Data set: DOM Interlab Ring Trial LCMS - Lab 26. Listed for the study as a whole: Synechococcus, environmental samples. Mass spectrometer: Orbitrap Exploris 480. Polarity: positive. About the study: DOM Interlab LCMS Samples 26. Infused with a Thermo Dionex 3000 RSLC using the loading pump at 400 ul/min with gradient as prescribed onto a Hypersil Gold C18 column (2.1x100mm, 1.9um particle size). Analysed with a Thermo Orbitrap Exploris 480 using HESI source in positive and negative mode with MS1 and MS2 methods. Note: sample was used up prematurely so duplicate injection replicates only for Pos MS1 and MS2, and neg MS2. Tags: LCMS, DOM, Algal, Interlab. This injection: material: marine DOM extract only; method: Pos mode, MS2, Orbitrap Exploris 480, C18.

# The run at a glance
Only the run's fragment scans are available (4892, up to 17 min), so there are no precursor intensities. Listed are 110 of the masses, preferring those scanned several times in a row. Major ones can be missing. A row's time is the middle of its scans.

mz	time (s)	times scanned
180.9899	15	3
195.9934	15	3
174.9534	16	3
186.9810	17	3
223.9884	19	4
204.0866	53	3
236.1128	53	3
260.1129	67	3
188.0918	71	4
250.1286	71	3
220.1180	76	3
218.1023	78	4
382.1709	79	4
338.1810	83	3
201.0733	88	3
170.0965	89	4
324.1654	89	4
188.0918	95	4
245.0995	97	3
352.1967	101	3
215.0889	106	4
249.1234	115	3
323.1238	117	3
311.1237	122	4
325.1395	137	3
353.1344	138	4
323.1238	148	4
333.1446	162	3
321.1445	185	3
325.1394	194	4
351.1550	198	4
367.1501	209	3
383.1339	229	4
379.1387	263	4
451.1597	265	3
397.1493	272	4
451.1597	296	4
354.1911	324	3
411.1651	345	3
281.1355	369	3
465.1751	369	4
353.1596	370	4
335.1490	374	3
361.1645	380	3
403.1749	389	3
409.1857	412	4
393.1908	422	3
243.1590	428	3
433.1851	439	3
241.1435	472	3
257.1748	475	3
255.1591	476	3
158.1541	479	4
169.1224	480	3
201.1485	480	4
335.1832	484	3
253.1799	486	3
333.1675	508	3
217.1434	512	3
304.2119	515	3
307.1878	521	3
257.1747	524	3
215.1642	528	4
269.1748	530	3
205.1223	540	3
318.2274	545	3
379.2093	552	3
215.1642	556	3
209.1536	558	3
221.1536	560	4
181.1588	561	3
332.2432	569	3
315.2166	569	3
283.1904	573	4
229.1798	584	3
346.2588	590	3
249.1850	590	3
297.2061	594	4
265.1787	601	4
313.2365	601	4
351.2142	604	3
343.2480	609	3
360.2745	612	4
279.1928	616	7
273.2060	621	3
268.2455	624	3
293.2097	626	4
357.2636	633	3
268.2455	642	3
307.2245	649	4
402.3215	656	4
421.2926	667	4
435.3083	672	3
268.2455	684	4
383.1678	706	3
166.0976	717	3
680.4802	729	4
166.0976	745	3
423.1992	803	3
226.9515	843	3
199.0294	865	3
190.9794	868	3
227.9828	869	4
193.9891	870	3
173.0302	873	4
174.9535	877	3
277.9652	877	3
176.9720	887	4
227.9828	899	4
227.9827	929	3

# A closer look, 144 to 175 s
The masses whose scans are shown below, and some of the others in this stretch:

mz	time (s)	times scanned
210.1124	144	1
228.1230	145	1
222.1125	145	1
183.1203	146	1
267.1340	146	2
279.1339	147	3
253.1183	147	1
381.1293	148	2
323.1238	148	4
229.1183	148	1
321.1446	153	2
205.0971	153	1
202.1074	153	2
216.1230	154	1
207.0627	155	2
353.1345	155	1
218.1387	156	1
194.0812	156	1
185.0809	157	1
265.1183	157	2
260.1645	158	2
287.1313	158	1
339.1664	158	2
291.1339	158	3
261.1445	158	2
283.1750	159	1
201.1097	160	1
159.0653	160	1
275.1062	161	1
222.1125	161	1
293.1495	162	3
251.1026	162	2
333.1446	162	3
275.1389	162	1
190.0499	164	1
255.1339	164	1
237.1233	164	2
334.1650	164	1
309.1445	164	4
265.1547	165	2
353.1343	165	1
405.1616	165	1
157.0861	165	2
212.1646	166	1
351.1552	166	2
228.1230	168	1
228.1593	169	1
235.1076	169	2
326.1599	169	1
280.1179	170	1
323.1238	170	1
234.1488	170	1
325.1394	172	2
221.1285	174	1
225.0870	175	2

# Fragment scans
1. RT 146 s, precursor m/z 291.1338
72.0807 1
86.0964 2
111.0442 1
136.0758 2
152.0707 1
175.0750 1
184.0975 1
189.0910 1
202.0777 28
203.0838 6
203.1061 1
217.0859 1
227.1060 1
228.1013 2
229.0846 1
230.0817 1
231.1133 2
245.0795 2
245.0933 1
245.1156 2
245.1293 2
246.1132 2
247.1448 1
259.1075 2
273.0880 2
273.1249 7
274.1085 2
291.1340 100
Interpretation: Ion formula probably C15H19N2O4+. The call may need more than this one scan.

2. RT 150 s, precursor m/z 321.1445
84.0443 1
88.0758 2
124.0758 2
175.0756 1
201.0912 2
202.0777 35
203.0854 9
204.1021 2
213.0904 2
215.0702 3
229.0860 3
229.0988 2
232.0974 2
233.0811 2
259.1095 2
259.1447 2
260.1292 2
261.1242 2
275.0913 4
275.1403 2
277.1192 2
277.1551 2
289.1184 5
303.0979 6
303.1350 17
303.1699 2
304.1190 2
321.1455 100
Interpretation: Neutral losses: H2O to 303.1350, CH4O to 289.1184. The ion is C16H21N2O5+. This ion alone may not settle the call.

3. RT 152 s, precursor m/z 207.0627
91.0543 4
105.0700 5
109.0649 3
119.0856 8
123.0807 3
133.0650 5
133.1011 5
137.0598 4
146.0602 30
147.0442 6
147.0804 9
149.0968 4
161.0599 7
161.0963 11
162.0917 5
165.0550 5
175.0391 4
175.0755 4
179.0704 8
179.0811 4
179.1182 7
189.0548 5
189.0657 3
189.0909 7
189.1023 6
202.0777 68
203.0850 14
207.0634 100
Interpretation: The ion is C9H12NaO4+. This ion alone may not settle the call.

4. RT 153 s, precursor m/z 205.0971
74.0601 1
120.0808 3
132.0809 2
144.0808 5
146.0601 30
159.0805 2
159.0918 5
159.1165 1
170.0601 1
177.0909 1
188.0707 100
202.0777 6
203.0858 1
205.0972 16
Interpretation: Putatively Tryptophan (C11H12N2O2, [M+H]+): NC(Cc1c[nH]c2ccccc12)C(=O)O Ambiguous: O=C(O)CNCc1c[nH]c2ccccc12 fits too.

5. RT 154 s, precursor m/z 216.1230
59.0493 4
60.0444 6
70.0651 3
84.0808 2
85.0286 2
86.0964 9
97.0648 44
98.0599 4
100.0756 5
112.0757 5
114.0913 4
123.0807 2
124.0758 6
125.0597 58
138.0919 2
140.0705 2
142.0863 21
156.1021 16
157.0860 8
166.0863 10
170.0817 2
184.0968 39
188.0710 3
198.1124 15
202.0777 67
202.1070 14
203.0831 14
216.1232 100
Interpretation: Neutral losses: H2O to 198.1124, CH4O to 184.0968, C2H4O2 to 156.1021, C3H9NO2 to 125.0597. The ion is C10H18NO4+.

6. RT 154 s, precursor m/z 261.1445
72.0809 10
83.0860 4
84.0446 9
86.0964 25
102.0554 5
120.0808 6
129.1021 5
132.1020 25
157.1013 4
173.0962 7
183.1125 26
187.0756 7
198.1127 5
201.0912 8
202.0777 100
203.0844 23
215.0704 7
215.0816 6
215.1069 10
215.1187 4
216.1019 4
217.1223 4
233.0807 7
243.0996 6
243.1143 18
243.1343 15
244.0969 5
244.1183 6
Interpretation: Neutral losses: H2O to 243.1343, C5H7NO3 to 132.1020. Ion C11H21N2O5+, likely [M+H]+ of C11H20N2O5; structure open.

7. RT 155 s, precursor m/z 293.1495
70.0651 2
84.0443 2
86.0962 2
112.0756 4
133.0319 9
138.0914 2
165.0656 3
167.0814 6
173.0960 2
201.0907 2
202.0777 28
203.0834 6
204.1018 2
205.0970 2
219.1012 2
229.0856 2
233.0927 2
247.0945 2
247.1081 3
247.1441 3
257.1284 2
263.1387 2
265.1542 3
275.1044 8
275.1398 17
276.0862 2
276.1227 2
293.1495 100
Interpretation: Neutral losses: H2O to 275.1398, CH2O2 to 247.1441. Ion formula probably C15H21N2O4+.

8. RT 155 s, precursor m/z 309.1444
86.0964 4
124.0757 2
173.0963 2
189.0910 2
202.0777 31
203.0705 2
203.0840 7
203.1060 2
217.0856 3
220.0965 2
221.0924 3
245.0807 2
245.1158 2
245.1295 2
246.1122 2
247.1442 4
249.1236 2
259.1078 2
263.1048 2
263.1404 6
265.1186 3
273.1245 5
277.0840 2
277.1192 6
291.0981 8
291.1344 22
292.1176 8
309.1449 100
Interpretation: Neutral losses: NH3 to 292.1176, H2O to 291.1344, CH4O to 277.1192, 2 H2O to 273.1245. Ion formula probably C15H21N2O5+.

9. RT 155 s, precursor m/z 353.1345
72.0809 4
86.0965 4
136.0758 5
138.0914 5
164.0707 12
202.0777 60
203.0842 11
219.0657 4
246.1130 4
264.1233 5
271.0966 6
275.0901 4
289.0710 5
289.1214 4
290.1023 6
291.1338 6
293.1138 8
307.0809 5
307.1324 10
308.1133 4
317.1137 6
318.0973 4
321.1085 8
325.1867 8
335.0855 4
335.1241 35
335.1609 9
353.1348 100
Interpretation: Neutral losses: H2O to 335.1241, CH4O to 321.1085, C2H4O2 to 293.1138. Ion formula probably C16H21N2O7+. The call may need more than this one scan.

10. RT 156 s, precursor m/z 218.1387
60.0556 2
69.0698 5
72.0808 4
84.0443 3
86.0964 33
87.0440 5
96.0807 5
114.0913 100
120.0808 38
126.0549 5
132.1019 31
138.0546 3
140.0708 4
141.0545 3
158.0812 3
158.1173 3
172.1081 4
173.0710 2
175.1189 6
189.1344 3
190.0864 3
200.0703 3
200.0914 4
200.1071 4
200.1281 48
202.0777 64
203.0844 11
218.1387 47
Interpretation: The ion is C10H20NO4+.

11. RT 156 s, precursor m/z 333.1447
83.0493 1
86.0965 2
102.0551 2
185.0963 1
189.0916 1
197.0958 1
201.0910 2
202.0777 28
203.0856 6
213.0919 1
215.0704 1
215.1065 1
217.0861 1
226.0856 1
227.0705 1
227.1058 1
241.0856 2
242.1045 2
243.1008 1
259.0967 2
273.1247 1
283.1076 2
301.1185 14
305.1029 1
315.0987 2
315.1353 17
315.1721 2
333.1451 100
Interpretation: Neutral losses: CH4O to 301.1185. Ion formula probably C17H21N2O5+.

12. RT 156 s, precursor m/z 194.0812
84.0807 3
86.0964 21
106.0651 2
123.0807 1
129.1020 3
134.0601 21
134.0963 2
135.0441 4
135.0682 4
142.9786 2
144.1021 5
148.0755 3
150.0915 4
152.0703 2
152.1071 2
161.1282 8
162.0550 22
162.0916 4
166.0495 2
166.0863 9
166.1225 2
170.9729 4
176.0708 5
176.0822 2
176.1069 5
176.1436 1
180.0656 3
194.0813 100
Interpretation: The ion is C10H12NO3+.

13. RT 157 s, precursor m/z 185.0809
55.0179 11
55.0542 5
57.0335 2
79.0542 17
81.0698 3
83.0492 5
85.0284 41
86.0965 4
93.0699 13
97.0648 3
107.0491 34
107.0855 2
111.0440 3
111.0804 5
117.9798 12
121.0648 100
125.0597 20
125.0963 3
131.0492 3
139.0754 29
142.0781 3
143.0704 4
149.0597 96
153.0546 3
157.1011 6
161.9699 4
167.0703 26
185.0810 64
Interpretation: The ion is C9H13O4+.

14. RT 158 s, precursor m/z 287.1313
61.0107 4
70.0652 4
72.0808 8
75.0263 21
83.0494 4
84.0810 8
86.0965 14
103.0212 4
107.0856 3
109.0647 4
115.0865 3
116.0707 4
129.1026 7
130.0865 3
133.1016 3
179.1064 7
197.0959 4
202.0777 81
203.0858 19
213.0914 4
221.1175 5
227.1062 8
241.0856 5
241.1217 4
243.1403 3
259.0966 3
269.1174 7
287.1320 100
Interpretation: Small ions: 129.1026 C6H13N2O+, 116.0707 C5H10NO2+, 86.0965 C5H12N+, 84.0810 C5H10N+, 72.0808 C4H10N+. Possible markers: 86.0965 (leucine or isoleucine immonium).

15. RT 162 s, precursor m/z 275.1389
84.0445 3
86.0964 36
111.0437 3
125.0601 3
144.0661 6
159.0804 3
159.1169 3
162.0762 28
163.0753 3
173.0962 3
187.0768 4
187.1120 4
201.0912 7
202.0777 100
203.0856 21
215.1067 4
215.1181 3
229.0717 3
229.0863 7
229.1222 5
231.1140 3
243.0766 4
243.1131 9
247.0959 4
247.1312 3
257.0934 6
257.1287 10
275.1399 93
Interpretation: Neutral losses: H2O to 257.1287. Ion formula probably C15H19N2O3+. This ion alone may not settle the call.

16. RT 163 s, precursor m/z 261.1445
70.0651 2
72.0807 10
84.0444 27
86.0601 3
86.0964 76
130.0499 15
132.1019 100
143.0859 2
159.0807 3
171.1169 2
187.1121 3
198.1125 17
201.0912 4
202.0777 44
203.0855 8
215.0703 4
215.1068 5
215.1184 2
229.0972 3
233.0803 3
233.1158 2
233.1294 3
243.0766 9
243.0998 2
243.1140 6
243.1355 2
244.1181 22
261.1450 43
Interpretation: Neutral losses: NH3 to 244.1181, C5H7NO3 to 132.1019. [M+H]+ of C11H20N2O5; a weak lead is gamma-Glutamylleucine, CC(C)CC(NC(=O)CCC(N)C(=O)O)C(=O)O or something close to it.
Possible structures for C11H20N2O5 [M+H]+ (probability):
gamma-Glutamylleucine, CC(C)CC(NC(=O)CCC(N)C(=O)O)C(=O)O 0.43
gamma-Glu-Ile, CCC(C)C(NC(=O)CCC(N)C(=O)O)C(=O)O 0.19
none of these 0.38

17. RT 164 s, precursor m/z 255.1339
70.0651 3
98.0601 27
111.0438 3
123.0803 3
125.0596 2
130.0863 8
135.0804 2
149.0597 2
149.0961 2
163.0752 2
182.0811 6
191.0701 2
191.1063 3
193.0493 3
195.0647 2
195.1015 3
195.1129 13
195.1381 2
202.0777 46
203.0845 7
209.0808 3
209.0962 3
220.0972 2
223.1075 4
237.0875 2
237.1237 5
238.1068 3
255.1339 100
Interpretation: Neutral losses: H2O to 237.1237, C2H4O2 to 195.1129. The ion is C12H19N2O4+. This scan alone may not settle the call.

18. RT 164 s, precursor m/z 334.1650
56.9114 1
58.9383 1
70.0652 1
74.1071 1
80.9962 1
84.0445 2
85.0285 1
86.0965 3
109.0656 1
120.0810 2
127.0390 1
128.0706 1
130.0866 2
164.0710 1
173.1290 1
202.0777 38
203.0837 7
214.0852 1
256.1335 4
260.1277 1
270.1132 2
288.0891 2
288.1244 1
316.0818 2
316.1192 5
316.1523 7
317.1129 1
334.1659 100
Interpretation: Ion formula probably C18H24NO5+.

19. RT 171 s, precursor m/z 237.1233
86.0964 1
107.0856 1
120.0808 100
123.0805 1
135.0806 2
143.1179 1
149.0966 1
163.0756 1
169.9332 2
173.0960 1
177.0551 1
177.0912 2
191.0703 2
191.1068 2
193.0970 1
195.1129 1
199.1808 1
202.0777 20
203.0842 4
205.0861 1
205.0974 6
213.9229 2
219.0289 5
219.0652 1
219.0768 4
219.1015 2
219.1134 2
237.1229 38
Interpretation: Ion C12H17N2O3+, likely [M+H]+ of C12H16N2O3; structure open.

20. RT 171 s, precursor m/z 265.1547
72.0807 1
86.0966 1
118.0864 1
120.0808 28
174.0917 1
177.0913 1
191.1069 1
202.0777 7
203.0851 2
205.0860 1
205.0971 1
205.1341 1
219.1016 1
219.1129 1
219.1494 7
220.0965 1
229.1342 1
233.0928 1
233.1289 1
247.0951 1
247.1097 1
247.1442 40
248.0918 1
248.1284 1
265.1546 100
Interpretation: The ion is C14H21N2O3+.

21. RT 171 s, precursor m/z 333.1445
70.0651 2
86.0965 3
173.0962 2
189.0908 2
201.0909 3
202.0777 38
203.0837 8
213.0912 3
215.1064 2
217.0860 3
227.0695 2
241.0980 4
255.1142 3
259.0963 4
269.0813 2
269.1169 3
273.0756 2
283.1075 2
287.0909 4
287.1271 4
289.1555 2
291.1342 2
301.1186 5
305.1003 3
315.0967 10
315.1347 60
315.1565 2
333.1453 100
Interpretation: Ion formula probably C17H21N2O5+.

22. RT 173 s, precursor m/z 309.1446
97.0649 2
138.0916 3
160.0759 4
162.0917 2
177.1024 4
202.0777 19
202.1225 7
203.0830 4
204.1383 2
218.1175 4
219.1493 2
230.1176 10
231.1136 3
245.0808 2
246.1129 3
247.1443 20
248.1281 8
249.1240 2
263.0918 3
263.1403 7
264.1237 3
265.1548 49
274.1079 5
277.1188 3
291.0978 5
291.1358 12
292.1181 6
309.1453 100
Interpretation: The ion is C15H21N2O5+.

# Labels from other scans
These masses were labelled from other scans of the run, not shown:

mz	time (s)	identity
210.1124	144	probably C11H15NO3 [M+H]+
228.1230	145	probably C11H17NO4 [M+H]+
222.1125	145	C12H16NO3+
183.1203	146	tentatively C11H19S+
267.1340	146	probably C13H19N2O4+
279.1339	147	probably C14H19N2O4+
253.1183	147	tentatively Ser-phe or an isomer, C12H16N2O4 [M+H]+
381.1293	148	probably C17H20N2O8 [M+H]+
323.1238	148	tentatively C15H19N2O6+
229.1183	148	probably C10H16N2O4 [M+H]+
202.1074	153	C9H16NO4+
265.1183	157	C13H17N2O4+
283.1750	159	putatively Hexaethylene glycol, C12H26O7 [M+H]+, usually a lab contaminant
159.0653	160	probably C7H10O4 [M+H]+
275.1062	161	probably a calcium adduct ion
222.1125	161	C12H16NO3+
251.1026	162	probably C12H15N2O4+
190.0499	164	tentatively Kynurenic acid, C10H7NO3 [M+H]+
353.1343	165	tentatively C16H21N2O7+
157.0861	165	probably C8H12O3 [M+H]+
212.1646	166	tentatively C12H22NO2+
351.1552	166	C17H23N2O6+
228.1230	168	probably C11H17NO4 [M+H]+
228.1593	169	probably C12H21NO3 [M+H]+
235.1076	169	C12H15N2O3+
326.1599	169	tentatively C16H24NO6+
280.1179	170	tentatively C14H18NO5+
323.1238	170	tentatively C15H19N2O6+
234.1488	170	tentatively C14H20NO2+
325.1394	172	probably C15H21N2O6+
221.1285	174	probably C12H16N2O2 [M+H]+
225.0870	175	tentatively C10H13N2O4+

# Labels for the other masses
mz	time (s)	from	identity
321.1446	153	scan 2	probably C16H21N2O5+
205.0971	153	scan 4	putatively Tryptophan or an isomer, C11H12N2O2 [M+H]+
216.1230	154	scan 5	C10H18NO4+
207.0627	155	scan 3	probably C9H12NaO4+
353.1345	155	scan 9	tentatively C16H21N2O7+
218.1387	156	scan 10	C10H20NO4+
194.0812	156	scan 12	C10H12NO3+
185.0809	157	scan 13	C9H13O4+
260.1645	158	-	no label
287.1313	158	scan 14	no label
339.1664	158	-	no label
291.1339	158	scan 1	tentatively C15H19N2O4+
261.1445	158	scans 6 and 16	tentatively gamma-Glutamylleucine or an isomer, C11H20N2O5 [M+H]+
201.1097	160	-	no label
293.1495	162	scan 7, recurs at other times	tentatively C15H21N2O4+ (perhaps background, or a peak's tail)
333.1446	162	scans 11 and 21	tentatively C17H21N2O5+
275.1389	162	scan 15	tentatively C15H19N2O3+
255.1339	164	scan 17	probably C12H19N2O4+
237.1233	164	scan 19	probably C12H16N2O3 [M+H]+
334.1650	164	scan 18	tentatively C18H24NO5+
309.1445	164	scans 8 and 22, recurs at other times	tentatively C15H21N2O5+ (perhaps background, or a peak's tail)
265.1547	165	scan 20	C14H21N2O3+
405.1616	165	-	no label